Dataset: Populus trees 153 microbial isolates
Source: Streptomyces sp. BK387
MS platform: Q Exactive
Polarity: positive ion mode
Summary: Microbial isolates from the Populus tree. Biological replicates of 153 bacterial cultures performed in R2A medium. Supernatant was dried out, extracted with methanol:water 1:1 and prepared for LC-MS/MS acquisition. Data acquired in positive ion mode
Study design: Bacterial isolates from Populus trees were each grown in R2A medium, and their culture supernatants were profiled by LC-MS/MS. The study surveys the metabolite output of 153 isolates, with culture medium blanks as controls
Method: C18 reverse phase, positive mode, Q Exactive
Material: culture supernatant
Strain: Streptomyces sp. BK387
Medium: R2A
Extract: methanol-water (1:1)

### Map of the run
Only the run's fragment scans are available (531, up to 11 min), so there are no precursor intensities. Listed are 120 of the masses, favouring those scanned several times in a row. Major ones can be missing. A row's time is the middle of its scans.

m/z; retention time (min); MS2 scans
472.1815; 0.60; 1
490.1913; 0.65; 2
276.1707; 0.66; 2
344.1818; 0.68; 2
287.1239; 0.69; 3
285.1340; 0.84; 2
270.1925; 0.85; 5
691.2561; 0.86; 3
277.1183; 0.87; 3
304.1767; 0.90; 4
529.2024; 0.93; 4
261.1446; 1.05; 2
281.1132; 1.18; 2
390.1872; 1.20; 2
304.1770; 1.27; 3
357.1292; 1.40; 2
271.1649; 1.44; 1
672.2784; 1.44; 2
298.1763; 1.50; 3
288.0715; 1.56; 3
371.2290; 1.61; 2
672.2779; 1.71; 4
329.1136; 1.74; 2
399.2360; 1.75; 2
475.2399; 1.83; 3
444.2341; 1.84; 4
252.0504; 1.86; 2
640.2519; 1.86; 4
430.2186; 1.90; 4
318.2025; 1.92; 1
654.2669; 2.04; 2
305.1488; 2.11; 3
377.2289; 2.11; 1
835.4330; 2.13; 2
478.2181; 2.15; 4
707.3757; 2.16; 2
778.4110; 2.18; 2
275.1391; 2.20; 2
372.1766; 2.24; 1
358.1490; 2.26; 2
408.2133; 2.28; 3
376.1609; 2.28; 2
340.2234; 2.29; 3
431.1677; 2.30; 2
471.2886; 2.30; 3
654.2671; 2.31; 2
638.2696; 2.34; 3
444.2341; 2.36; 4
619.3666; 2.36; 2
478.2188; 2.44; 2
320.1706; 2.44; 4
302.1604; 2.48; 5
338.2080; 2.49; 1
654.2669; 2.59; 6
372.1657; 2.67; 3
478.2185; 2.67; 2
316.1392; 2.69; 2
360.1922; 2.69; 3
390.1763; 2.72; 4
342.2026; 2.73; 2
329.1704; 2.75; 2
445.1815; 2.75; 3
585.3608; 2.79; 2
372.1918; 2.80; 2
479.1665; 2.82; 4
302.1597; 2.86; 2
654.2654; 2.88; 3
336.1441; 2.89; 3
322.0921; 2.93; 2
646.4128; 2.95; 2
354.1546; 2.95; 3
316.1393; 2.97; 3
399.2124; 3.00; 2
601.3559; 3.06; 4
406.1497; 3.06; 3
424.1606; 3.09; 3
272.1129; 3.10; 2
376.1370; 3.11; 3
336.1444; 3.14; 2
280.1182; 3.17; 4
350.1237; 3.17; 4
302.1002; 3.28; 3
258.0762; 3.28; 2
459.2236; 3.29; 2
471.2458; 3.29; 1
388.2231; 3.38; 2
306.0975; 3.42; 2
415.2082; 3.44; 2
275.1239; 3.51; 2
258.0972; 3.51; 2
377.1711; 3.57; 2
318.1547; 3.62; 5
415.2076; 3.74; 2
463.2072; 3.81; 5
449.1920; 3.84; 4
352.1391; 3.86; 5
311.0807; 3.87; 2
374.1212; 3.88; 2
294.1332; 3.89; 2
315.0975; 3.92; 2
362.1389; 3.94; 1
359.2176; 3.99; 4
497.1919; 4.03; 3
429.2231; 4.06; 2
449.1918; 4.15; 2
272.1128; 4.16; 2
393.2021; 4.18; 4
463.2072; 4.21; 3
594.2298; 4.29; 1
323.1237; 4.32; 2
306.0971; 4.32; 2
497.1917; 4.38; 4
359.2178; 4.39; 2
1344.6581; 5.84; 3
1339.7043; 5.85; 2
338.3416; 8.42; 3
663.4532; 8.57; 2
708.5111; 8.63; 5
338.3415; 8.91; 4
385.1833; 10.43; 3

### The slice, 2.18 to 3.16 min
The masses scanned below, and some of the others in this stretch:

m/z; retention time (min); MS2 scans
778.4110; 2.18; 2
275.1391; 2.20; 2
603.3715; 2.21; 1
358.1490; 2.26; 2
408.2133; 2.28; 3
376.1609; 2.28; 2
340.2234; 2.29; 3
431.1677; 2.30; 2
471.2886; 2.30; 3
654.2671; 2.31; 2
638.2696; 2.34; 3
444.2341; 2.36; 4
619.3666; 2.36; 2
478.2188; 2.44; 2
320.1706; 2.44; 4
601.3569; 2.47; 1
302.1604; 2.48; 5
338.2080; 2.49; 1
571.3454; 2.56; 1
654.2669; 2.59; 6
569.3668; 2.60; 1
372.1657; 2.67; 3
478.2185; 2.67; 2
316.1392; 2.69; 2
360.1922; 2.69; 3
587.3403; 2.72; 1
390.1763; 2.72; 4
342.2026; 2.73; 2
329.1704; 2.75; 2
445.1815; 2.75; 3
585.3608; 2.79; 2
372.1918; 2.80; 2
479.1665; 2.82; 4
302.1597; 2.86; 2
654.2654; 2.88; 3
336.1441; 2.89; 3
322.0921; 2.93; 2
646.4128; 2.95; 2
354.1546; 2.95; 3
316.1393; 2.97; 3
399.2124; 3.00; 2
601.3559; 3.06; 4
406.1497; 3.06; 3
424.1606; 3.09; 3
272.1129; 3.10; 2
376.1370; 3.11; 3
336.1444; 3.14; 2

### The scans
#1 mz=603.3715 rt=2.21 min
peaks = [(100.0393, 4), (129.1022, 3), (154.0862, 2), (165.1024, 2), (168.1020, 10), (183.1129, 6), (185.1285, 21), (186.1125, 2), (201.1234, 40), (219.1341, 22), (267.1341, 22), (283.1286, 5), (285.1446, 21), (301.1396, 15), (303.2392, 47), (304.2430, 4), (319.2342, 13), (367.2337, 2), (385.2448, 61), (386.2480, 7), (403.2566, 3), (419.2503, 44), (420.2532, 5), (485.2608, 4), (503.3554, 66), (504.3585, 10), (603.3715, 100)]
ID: Likely formula C27H50N6O9 ([M+H]+, ion C27H51N6O9+). (p = 0.98).
Structure candidates for C27H50N6O9 [M+H]+, most likely first:
- NCCCCCNC(=O)CCC(=O)N(O)CCCCCNC(=O)CCC(=O)N(O)CCCCCNC(=O)CCC(=O)O (in silico) (0.12)
- something else (0.88)
Annotated peaks:
- 100.0393: C4H6NO2+
- 129.1022: C6H13N2O+
- 168.1020: C9H14NO2+
- 183.1129: C9H15N2O2+
- 185.1285: C9H17N2O2+
- 201.1234: C9H17N2O3+
- 219.1341: C9H19N2O4+
- 267.1341: C13H19N2O4+
- 283.1286: C13H19N2O5+
- 285.1446: C13H21N2O5+
- 301.1396: C13H21N2O6+
- 303.2392: C14H31N4O3+
- 319.2342: C14H31N4O4+
- 403.2566: C18H35N4O6+
- 419.2503: C18H35N4O7+
- 485.2608: C22H37N4O8+
- 503.3554: C23H47N6O6+
- 603.3715: C27H51N6O9+ (precursor)

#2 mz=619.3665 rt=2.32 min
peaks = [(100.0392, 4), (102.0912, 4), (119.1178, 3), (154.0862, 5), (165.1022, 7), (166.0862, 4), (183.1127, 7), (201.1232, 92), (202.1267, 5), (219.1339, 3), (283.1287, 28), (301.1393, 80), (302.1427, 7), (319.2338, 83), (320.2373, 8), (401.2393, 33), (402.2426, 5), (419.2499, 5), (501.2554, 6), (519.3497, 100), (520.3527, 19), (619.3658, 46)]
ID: C27H50N6O10, [M+H]+: Desferrioxamine G1 or an isomer (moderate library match). NCCCCCN(O)C(=O)CCC(=O)NCCCCCN(O)C(=O)CCC(=O)NCCCCCN(O)C(=O)CCC(=O)O.
Annotated peaks:
- 201.1232: C9H17N2O3+
- 301.1393: C13H21N2O6+
- 319.2338: C14H31N4O4+
- 519.3497: C23H47N6O7+
- 619.3658: C27H51N6O10+ (precursor)

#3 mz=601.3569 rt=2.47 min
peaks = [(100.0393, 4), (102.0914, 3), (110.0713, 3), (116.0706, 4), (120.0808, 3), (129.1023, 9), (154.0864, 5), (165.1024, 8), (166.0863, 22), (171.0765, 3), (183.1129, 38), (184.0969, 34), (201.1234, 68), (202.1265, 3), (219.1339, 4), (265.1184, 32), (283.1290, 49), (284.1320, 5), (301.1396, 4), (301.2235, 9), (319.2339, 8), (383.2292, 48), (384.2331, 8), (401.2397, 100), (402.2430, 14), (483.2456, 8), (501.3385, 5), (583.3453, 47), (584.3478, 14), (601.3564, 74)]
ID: Likely formula C27H48N6O9 ([M+H]+, ion C27H49N6O9+). (p = 1.00).
Annotated peaks:
- 116.0706: C5H10NO2+
- 129.1023: C6H13N2O+
- 154.0864: C8H12NO2+
- 165.1024: C9H13N2O+
- 166.0863: C9H12NO2+
- 183.1129: C9H15N2O2+
- 184.0969: C9H14NO3+
- 201.1234: C9H17N2O3+
- 219.1339: C9H19N2O4+
- 265.1184: C13H17N2O4+
- 283.1290: C13H19N2O5+
- 301.1396: C13H21N2O6+
- 301.2235: C14H29N4O3+
- 319.2339: C14H31N4O4+
- 401.2397: C18H33N4O6+
- 483.2456: C22H35N4O8+
- 501.3385: C23H45N6O6+
- 583.3453: C27H47N6O8+
- 601.3564: C27H49N6O9+ (precursor)

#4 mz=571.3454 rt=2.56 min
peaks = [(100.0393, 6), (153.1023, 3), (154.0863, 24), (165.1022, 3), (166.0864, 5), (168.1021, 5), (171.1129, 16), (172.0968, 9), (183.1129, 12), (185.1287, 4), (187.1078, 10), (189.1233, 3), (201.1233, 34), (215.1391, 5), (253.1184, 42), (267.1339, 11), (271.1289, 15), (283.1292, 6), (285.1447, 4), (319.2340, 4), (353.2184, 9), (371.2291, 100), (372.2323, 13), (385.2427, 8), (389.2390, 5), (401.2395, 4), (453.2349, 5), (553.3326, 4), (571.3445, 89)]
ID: Likely formula C26H46N6O8 ([M+H]+, ion C26H47N6O8+). (p = 0.99). Class: Macrolactams.
Annotated peaks:
- 100.0393: C4H6NO2+
- 154.0863: C8H12NO2+
- 166.0864: C9H12NO2+
- 168.1021: C9H14NO2+
- 171.1129: C8H15N2O2+
- 172.0968: C8H14NO3+
- 183.1129: C9H15N2O2+
- 187.1078: C8H15N2O3+
- 201.1233: C9H17N2O3+
- 215.1391: C10H19N2O3+
- 253.1184: C12H17N2O4+
- 267.1339: C13H19N2O4+
- 271.1289: C12H19N2O5+
- 283.1292: C13H19N2O5+
- 319.2340: C14H31N4O4+
- 371.2291: C17H31N4O5+
- 389.2390: C17H33N4O6+
- 401.2395: C18H33N4O6+
- 453.2349: C21H33N4O7+
- 571.3445: C26H47N6O8+ (precursor)

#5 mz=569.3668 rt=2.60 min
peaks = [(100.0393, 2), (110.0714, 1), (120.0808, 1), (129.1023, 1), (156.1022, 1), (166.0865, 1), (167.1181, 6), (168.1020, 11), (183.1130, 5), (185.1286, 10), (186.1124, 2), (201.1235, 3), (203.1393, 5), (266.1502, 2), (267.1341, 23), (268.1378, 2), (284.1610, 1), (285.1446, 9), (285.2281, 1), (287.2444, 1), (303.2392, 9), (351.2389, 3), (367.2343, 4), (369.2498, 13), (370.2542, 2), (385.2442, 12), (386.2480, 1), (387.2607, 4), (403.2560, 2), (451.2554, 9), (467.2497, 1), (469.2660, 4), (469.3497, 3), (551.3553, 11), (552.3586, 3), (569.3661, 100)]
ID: Likely formula C27H48N6O7 ([M+H]+, ion C27H49N6O7+). (p = 0.94).
Annotated peaks:
- 100.0393: C4H6NO2+
- 110.0714: C5H8N3+
- 129.1023: C6H13N2O+
- 156.1022: C8H14NO2+
- 166.0865: C9H12NO2+
- 167.1181: C9H15N2O+
- 168.1020: C9H14NO2+
- 183.1130: C9H15N2O2+
- 185.1286: C9H17N2O2+
- 186.1124: C9H16NO3+
- 201.1235: C9H17N2O3+
- 203.1393: C9H19N2O3+
- 266.1502: C13H20N3O3+
- 267.1341: C13H19N2O4+
- 284.1610: C13H22N3O4+
- 285.1446: C13H21N2O5+
- 287.2444: C14H31N4O2+
- 303.2392: C14H31N4O3+
- 367.2343: C18H31N4O4+
- 369.2498: C18H33N4O4+
- 385.2442: C18H33N4O5+
- 387.2607: C18H35N4O5+
- 403.2560: C18H35N4O6+
- 451.2554: C22H35N4O6+
- 467.2497: C22H35N4O7+
- 469.2660: C22H37N4O7+
- 469.3497: C23H45N6O4+
- 551.3553: C27H47N6O6+
- 569.3661: C27H49N6O7+ (precursor)

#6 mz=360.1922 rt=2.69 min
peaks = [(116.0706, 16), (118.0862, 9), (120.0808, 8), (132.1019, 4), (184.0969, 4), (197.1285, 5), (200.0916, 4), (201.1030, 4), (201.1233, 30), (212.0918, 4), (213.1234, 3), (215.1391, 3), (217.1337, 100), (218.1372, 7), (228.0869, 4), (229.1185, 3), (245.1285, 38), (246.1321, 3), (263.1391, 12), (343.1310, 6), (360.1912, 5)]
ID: [M+H]+ of C19H25N3O4; a weak lead is Pro-Phe-Pro, O=C(NC(Cc1ccccc1)C(=O)N1CCCC1C(=O)O)C1CCCN1 or something close to it. (p = 0.51). Class: Polypeptides.
Structure candidates for C19H25N3O4 [M+H]+, most likely first:
- Pro-Phe-Pro, O=C(NC(Cc1ccccc1)C(=O)N1CCCC1C(=O)O)C1CCCN1 (0.28)
- Phe-Pro-Pro, NC(Cc1ccccc1)C(=O)N1CCCC1C(=O)N1CCCC1C(=O)O (0.22)
- something else (0.50)
Annotated peaks:
- 116.0706: C5H10NO2+
- 118.0862: C5H12NO2+
- 120.0808: C8H10N+
- 132.1019: C6H14NO2+
- 197.1285: C10H17N2O2+
- 200.0916: C9H14NO4+
- 201.1233: C9H17N2O3+
- 217.1337: C13H17N2O+
- 245.1285: C14H17N2O2+
- 263.1391: C14H19N2O3+
- 360.1912: C19H26N3O4+ (precursor)

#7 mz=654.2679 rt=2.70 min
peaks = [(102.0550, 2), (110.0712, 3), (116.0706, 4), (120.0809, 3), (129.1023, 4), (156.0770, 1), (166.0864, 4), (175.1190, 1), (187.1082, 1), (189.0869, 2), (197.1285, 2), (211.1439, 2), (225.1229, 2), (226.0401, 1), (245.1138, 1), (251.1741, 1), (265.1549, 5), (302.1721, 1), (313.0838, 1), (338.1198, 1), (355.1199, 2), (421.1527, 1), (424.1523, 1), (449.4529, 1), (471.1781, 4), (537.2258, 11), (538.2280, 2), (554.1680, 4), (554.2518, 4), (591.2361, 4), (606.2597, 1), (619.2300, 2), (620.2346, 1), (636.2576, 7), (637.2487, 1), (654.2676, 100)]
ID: Precursor loses H2O to 636.2576, H2O + NH3 to 619.2300. Small ions: 156.0770 C6H10N3O2+, 129.1023 C6H13N2O+, 120.0809 C8H10N+, 116.0706 C5H10NO2+, 110.0712 C5H8N3+, 102.0550 C4H8NO2+. Possible markers: 120.0809 (phenylalanine immonium), 110.0712 (histidine immonium). Tentative formulas, best first: C34H36N7O7+ 0.15. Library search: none.

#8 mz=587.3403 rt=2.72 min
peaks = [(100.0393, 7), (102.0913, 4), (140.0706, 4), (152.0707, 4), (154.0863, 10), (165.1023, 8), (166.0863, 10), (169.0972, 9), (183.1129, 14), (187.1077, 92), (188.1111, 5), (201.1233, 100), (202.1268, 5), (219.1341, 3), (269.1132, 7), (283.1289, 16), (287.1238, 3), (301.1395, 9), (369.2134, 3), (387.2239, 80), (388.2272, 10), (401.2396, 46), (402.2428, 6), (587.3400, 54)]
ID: [M+H]+ of desmethylenylnocardamine (C26H46N6O9); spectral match. O=C1CCC(=O)N(O)CCCCCNC(=O)CCC(=O)N(O)CCCCNC(=O)CCC(=O)N(O)CCCCCN1.
Annotated peaks:
- 100.0393: C4H6NO2+
- 102.0913: C5H12NO+
- 140.0706: C7H10NO2+
- 152.0707: C8H10NO2+
- 154.0863: C8H12NO2+
- 165.1023: C9H13N2O+
- 166.0863: C9H12NO2+
- 169.0972: C8H13N2O2+
- 183.1129: C9H15N2O2+
- 187.1077: C8H15N2O3+
- 201.1233: C9H17N2O3+
- 219.1341: C9H19N2O4+
- 269.1132: C12H17N2O5+
- 283.1289: C13H19N2O5+
- 287.1238: C12H19N2O6+
- 301.1395: C13H21N2O6+
- 387.2239: C17H31N4O6+
- 401.2396: C18H33N4O6+
- 587.3400: C26H47N6O9+ (precursor)

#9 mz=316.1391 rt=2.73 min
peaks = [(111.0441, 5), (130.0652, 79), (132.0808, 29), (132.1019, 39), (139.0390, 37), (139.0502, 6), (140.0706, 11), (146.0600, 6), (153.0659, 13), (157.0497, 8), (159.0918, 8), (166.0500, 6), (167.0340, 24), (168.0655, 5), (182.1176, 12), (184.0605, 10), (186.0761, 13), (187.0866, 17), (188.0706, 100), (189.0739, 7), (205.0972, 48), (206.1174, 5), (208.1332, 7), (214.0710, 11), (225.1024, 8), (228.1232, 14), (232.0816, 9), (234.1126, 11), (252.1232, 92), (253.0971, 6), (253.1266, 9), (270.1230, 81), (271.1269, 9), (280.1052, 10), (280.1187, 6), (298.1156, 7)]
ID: Likely formula C14H21NO7 ([M+H]+, ion C14H22NO7+). This scan alone may not settle the call. (p = 0.87).
Annotated peaks:
- 111.0441: C6H7O2+
- 130.0652: C9H8N+
- 132.0808: C9H10N+
- 132.1019: C6H14NO2+
- 139.0390: C7H7O3+
- 140.0706: C7H10NO2+
- 146.0600: C9H8NO+
- 157.0497: C7H9O4+
- 166.0500: C8H8NO3+
- 167.0340: C8H7O4+
- 168.0655: C8H10NO3+
- 182.1176: C10H16NO2+
- 184.0605: C8H10NO4+
- 186.0761: C8H12NO4+
- 188.0706: C11H10NO2+
- 206.1174: C12H16NO2+
- 208.1332: C12H18NO2+
- 214.0710: C9H12NO5+
- 228.1232: C11H18NO4+
- 232.0816: C9H14NO6+
- 234.1126: C13H16NO3+
- 252.1232: C13H18NO4+
- 280.1187: C14H18NO5+

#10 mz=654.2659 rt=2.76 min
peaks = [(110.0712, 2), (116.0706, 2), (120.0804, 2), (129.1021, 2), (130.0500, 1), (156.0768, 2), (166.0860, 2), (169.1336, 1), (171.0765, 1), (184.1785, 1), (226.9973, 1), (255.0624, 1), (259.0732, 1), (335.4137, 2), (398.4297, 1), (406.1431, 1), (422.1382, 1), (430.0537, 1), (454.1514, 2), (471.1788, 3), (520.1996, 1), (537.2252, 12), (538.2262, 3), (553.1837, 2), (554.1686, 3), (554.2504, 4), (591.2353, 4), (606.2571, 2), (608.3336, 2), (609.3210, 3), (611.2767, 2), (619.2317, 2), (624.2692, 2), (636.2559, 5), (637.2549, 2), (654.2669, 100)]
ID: Precursor loses H2O to 636.2559. Small ions: 171.0765 C7H11N2O3+, 169.1336 C9H17N2O+, 156.0768 C6H10N3O2+, 130.0500 C5H8NO3+, 129.1021 C6H13N2O+, 120.0804 C8H10N+, 116.0706 C5H10NO2+, 110.0712 C5H8N3+. Possible markers: 110.0712 (histidine immonium). Tentative formulas, best first: C33H40N3O11+ 0.37. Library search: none.

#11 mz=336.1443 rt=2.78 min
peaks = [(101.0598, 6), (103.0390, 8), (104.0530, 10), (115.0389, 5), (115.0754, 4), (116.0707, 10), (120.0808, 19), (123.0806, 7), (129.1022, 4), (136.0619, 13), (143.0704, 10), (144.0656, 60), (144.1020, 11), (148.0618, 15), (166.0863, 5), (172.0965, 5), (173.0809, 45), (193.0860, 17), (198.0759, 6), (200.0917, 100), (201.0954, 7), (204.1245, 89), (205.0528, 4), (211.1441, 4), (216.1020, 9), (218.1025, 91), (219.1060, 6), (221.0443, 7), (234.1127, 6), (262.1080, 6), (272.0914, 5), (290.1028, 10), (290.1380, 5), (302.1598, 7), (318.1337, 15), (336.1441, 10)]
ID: Precursor loses H2O to 318.1337. Small ions: 148.0618 C6H6N5+, 144.1020 C7H14NO2+, 144.0656 C6H10NO3+, 143.0704 C7H11O3+, 136.0619 C5H6N5+, 123.0806 C8H11O+, 120.0808 C8H10N+, 116.0707 C5H10NO2+, 115.0389 C5H7O3+, 103.0390 C4H7O3+, 101.0598 C5H9O2+. Possible markers: 120.0808 (phenylalanine immonium). No confident formula. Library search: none.

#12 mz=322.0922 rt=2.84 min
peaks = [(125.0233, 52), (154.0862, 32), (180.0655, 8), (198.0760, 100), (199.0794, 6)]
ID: Ion formula probably C15H16NO7+. This scan alone may not settle the call. (p = 0.84).
Annotated peaks:
- 125.0233: C6H5O3+
- 154.0862: C8H12NO2+
- 180.0655: C9H10NO3+
- 198.0760: C9H12NO4+

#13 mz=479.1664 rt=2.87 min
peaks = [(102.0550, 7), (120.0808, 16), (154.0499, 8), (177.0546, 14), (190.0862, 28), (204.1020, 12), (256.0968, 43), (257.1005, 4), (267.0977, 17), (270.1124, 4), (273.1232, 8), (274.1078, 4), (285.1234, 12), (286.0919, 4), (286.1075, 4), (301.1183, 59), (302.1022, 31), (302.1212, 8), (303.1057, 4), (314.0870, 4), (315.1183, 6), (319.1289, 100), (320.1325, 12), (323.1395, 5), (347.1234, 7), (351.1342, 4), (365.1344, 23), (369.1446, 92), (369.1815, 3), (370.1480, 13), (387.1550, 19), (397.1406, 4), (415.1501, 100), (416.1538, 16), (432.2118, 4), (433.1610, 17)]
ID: Ion formula probably C22H27N2O10+. (p = 0.52).
Annotated peaks:
- 102.0550: C4H8NO2+
- 120.0808: C8H10N+
- 154.0499: C7H8NO3+
- 177.0546: C10H9O3+
- 190.0862: C11H12NO2+
- 204.1020: C12H14NO2+
- 256.0968: C15H14NO3+
- 267.0977: C12H15N2O5+
- 273.1232: C15H17N2O3+
- 274.1078: C15H16NO4+
- 285.1234: C16H17N2O3+
- 286.1075: C16H16NO4+
- 301.1183: C16H17N2O4+
- 302.1022: C16H16NO5+
- 315.1183: C13H19N2O7+
- 319.1289: C16H19N2O5+
- 323.1395: C19H19N2O3+
- 347.1234: C17H19N2O6+
- 365.1344: C17H21N2O7+
- 369.1446: C20H21N2O5+
- 387.1550: C20H23N2O6+
- 397.1406: C21H21N2O6+
- 415.1501: C21H23N2O7+
- 433.1610: C21H25N2O8+

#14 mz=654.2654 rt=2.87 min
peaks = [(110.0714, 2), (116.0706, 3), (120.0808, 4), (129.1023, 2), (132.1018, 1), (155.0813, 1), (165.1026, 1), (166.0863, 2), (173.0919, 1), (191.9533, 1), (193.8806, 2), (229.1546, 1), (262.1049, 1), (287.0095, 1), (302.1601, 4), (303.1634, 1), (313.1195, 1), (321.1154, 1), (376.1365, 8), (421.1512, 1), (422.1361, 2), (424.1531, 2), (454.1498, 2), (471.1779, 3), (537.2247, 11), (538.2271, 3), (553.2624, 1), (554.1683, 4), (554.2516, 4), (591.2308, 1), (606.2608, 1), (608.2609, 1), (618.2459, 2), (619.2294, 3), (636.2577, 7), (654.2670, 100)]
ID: Precursor loses H2O + NH3 to 619.2294, 2 H2O to 618.2459, CH2O2 to 608.2609, CH4S to 606.2608. Small ions: 173.0919 C7H13N2O3+, 165.1026 C9H13N2O+, 155.0813 C7H11N2O2+, 132.1018 C6H14NO2+, 129.1023 C6H13N2O+, 120.0808 C8H10N+, 116.0706 C5H10NO2+, 110.0714 C5H8N3+. Possible markers: 120.0808 (phenylalanine immonium), 110.0714 (histidine immonium). Tentative formulas, best first: C33H40N3O11+ 0.49. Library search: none.

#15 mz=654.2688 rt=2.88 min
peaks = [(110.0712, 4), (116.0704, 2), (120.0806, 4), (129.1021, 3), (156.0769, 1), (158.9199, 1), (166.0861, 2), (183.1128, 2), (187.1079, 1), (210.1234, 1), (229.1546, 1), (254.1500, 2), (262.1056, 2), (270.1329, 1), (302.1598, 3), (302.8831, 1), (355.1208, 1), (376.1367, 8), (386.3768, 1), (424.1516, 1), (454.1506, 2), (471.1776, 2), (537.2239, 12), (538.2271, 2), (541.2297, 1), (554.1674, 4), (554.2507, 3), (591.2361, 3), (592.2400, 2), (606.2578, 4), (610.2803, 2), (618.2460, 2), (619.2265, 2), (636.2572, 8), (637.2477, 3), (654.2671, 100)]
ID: Precursor loses H2O to 636.2572, CO2 to 610.2803. Small ions: 156.0769 C6H10N3O2+, 129.1021 C6H13N2O+, 120.0806 C8H10N+, 116.0704 C5H10NO2+, 110.0712 C5H8N3+. Possible markers: 120.0806 (phenylalanine immonium), 110.0712 (histidine immonium). No confident formula. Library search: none.

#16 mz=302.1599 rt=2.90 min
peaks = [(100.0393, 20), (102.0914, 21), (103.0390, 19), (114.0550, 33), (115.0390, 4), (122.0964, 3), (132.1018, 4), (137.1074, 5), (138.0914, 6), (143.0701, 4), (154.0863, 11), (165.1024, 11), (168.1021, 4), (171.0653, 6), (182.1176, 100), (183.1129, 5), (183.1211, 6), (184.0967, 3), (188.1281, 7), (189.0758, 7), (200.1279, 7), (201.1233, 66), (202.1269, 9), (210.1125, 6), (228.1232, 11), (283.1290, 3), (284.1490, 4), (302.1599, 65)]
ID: Composition C14H24NO6+; not identified further. This scan alone may not settle the call. (p = 0.97).
Annotated peaks:
- 100.0393: C4H6NO2+
- 102.0914: C5H12NO+
- 103.0390: C4H7O3+
- 114.0550: C5H8NO2+
- 115.0390: C5H7O3+
- 138.0914: C8H12NO+
- 154.0863: C8H12NO2+
- 171.0653: C8H11O4+
- 182.1176: C10H16NO2+
- 188.1281: C9H18NO3+
- 189.0758: C8H13O5+
- 200.1279: C10H18NO3+
- 210.1125: C11H16NO3+
- 228.1232: C11H18NO4+
- 302.1599: C14H24NO6+ (precursor)

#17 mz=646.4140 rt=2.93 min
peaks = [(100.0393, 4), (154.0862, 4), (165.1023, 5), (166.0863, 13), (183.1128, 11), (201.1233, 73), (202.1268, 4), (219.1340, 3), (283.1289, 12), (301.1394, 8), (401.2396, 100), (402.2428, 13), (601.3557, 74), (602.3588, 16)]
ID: Likely formula C29H55N7O9 ([M+H]+, ion C29H56N7O9+). (p = 0.72).
Annotated peaks:
- 165.1023: C9H13N2O+
- 166.0863: C9H12NO2+
- 183.1128: C9H15N2O2+
- 201.1233: C9H17N2O3+
- 283.1289: C13H19N2O5+
- 301.1394: C13H21N2O6+
- 401.2396: C18H33N4O6+
- 601.3557: C27H49N6O9+

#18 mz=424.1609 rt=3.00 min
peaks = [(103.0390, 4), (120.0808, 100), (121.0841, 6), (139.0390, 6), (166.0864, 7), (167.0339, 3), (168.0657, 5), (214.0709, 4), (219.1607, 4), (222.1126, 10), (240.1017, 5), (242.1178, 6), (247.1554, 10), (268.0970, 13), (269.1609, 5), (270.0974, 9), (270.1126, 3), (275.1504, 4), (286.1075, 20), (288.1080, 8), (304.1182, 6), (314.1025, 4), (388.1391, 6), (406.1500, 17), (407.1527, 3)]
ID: Likely formula C20H25NO9 ([M+H]+, ion C20H26NO9+). (p = 0.88). Class: Carboxylic acids and derivatives.
Annotated peaks:
- 103.0390: C4H7O3+
- 120.0808: C8H10N+
- 139.0390: C7H7O3+
- 166.0864: C9H12NO2+
- 168.0657: C8H10NO3+
- 214.0709: C9H12NO5+
- 222.1126: C12H16NO3+
- 240.1017: C15H14NO2+
- 242.1178: C15H16NO2+
- 270.0974: C12H16NO6+
- 286.1075: C16H16NO4+
- 288.1080: C12H18NO7+
- 304.1182: C16H18NO5+
- 388.1391: C20H22NO7+
- 406.1500: C20H24NO8+

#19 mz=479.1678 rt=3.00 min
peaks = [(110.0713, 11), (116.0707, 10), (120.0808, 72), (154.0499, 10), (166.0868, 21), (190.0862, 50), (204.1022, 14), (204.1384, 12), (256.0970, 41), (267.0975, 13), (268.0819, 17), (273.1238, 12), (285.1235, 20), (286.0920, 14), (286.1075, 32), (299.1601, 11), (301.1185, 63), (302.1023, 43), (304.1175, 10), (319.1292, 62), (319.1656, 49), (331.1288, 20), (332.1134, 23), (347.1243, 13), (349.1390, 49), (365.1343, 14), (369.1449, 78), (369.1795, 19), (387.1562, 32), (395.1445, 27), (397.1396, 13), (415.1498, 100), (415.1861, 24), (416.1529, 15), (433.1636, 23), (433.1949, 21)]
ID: Ion formula probably C22H27N2O10+. (p = 0.52).
Annotated peaks:
- 116.0707: C5H10NO2+
- 120.0808: C8H10N+
- 154.0499: C7H8NO3+
- 166.0868: C9H12NO2+
- 190.0862: C11H12NO2+
- 204.1022: C12H14NO2+
- 204.1384: C13H18NO+
- 256.0970: C15H14NO3+
- 267.0975: C12H15N2O5+
- 268.0819: C12H14NO6+
- 273.1238: C15H17N2O3+
- 285.1235: C16H17N2O3+
- 286.0920: C12H16NO7+
- 286.1075: C16H16NO4+
- 299.1601: C14H23N2O5+
- 301.1185: C16H17N2O4+
- 302.1023: C16H16NO5+
- 304.1175: C16H18NO5+
- 319.1292: C16H19N2O5+
- 319.1656: C17H23N2O4+
- 331.1288: C17H19N2O5+
- 332.1134: C17H18NO6+
- 347.1243: C17H19N2O6+
- 349.1390: C17H21N2O6+
- 365.1343: C17H21N2O7+
- 369.1449: C20H21N2O5+
- 387.1562: C20H23N2O6+
- 395.1445: C18H23N2O8+
- 397.1396: C21H21N2O6+
- 415.1498: C21H23N2O7+

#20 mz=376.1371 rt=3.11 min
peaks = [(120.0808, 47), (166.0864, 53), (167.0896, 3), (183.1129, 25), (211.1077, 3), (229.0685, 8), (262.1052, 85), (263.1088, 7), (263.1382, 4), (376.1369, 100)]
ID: Likely formula C17H23NO7 ([M+Na]+, ion C17H23NNaO7+). This scan alone may not settle the call. (p = 0.82).
Annotated peaks:
- 120.0808: C8H10N+
- 166.0864: C9H12NO2+
- 229.0685: C8H14NaO6+
- 262.1052: C12H17NNaO4+
- 376.1369: C17H23NNaO7+ (precursor)

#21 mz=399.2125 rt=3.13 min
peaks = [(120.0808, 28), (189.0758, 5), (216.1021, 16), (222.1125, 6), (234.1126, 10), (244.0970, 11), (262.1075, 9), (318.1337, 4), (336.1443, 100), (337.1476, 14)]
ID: Ion formula probably C19H31N2O7+. (p = 0.55).
Annotated peaks:
- 120.0808: C8H10N+
- 189.0758: C8H13O5+
- 216.1021: C13H14NO2+
- 222.1125: C12H16NO3+
- 234.1126: C13H16NO3+
- 336.1443: C17H22NO6+

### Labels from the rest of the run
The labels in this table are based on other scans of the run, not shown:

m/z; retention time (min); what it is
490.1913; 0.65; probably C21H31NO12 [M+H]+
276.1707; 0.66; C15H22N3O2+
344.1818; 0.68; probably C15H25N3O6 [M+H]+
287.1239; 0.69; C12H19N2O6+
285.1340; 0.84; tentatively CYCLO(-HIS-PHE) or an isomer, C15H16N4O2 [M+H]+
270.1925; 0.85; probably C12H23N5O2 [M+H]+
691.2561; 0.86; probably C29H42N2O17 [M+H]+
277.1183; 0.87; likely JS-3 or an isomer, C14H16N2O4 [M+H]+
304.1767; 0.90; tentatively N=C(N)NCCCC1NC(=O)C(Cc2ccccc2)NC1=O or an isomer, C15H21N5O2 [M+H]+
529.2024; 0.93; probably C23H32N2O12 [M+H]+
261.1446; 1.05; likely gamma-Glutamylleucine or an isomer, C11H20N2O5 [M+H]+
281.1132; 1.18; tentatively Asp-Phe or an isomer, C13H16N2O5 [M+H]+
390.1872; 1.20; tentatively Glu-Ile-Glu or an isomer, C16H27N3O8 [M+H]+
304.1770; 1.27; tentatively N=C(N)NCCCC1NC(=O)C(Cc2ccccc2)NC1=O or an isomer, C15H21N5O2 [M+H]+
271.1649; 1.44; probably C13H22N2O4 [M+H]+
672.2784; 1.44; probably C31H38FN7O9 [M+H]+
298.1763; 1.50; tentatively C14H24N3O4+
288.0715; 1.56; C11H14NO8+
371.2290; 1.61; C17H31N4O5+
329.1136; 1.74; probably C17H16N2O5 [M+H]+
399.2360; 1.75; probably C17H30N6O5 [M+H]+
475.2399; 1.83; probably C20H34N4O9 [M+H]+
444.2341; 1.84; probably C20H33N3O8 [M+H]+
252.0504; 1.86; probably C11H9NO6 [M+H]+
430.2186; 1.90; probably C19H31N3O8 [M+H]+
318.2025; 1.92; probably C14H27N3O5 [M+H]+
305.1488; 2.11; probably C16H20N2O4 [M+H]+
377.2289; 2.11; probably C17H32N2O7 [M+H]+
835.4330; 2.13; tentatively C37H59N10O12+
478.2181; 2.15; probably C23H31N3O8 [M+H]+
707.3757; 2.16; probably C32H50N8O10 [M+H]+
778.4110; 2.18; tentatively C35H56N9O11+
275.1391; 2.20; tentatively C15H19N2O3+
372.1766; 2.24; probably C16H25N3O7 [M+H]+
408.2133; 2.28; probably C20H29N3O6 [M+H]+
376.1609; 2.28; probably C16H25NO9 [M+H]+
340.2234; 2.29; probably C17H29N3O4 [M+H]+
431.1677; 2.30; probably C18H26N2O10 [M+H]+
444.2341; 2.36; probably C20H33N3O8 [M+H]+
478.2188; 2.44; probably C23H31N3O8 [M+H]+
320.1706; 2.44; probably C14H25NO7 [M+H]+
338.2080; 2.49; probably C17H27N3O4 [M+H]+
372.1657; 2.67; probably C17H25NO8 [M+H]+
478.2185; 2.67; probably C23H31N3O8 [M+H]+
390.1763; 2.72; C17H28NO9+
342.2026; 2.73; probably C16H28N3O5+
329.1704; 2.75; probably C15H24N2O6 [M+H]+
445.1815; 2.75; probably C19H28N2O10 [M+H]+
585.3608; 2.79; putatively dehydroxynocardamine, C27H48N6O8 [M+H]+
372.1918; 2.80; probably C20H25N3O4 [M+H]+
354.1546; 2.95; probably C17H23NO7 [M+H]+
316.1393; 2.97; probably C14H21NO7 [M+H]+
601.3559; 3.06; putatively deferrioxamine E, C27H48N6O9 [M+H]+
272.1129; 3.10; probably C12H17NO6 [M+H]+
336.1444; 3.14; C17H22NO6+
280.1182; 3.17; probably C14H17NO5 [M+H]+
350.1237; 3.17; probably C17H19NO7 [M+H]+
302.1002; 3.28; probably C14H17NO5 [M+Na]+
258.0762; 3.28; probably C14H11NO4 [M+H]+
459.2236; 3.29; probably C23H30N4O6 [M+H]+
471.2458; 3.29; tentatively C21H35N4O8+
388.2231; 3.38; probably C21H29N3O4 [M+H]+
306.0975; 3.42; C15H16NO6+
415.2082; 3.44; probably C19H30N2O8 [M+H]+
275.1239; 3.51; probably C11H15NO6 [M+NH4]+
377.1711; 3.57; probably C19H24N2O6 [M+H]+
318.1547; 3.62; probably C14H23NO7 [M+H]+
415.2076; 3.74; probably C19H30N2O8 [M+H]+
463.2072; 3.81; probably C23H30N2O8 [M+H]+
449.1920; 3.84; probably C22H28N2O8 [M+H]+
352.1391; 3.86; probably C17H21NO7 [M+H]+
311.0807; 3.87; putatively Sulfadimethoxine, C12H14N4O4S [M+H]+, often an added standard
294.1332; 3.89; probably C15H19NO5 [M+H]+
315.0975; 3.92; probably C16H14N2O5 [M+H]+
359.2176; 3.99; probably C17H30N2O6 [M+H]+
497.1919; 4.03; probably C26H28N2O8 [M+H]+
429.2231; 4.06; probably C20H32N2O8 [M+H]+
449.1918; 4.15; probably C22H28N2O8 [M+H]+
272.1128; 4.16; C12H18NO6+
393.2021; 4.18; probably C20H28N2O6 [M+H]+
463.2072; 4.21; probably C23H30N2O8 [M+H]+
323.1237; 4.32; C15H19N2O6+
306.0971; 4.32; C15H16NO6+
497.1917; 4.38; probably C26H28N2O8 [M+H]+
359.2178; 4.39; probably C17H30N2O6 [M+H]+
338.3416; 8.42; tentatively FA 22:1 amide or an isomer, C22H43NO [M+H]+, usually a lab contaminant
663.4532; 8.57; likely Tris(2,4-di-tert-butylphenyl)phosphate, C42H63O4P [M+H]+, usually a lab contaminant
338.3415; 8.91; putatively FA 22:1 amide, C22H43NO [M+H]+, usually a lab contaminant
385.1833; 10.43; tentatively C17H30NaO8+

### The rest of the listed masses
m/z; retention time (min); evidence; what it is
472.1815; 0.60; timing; probably [M+H-H2O]+ of the molecule that gives 490.1913 (C21H31NO12)
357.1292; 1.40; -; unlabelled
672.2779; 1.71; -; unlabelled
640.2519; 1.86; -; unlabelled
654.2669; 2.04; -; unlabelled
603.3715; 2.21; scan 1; probably C27H50N6O9 [M+H]+
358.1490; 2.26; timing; probably [M+H-H2O]+ of the molecule that gives 376.1609 (C16H25NO9)
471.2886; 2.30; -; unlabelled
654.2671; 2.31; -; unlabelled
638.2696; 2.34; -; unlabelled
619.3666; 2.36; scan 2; tentatively Desferrioxamine G1 or an isomer, C27H50N6O10 [M+H]+
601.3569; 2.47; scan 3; probably C27H48N6O9 [M+H]+
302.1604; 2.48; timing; probably [M+H-H2O]+ of the molecule that gives 320.1706 (C14H25NO7)
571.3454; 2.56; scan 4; probably C26H46N6O8 [M+H]+
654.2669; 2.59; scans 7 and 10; unlabelled
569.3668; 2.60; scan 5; probably C27H48N6O7 [M+H]+
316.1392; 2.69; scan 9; probably C14H21NO7 [M+H]+
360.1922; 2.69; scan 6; tentatively Pro-Phe-Pro or an isomer, C19H25N3O4 [M+H]+
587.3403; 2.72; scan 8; putatively desmethylenylnocardamine, C26H46N6O9 [M+H]+
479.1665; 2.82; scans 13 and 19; tentatively C22H27N2O10+
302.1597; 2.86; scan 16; probably C14H24NO6+
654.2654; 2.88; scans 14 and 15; unlabelled
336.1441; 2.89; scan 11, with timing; probably [M+H-H2O]+ of the molecule that gives 354.1546 (C17H23NO7)
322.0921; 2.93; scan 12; tentatively C15H16NO7+
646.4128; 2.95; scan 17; probably C29H55N7O9 [M+H]+
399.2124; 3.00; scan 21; tentatively C19H31N2O7+
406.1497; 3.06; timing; probably [M+H-H2O]+ of the molecule that gives 424.1606 (C20H25NO9)
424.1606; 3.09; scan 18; probably C20H25NO9 [M+H]+
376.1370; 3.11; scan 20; probably C17H23NO7 [M+Na]+
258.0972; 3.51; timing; probably [M+H]+ of the molecule that gives 275.1239 (C11H15NO6)
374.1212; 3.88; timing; probably [M+Na]+ of the molecule that gives 352.1391 (C17H21NO7)
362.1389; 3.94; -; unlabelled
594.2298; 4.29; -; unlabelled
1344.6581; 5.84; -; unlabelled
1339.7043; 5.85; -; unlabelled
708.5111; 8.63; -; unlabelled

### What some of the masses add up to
- At 0.65 min, 2 masses probably come from one molecule, C21H31NO12: 490.1913 [M+H]+ and 472.1815 [M+H-H2O]+.
- At 2.28 min, 2 masses probably come from one molecule, C16H25NO9: 376.1609 [M+H]+ and 358.1490 [M+H-H2O]+.
- At 2.44 min, 2 masses probably come from one molecule, C14H25NO7: 320.1706 [M+H]+ and 302.1604 [M+H-H2O]+.
- At 2.95 min, 2 masses probably come from one molecule, C17H23NO7: 354.1546 [M+H]+ and 336.1441 [M+H-H2O]+.
- At 3.09 min, 2 masses probably come from one molecule, C20H25NO9: 424.1606 [M+H]+ and 406.1497 [M+H-H2O]+.
- At 3.51 min, 2 masses probably come from one molecule, C11H15NO6: 275.1239 [M+NH4]+ and 258.0972 [M+H]+.
- At 3.86 min, 2 masses probably come from one molecule, C17H21NO7: 352.1391 [M+H]+ and 374.1212 [M+Na]+.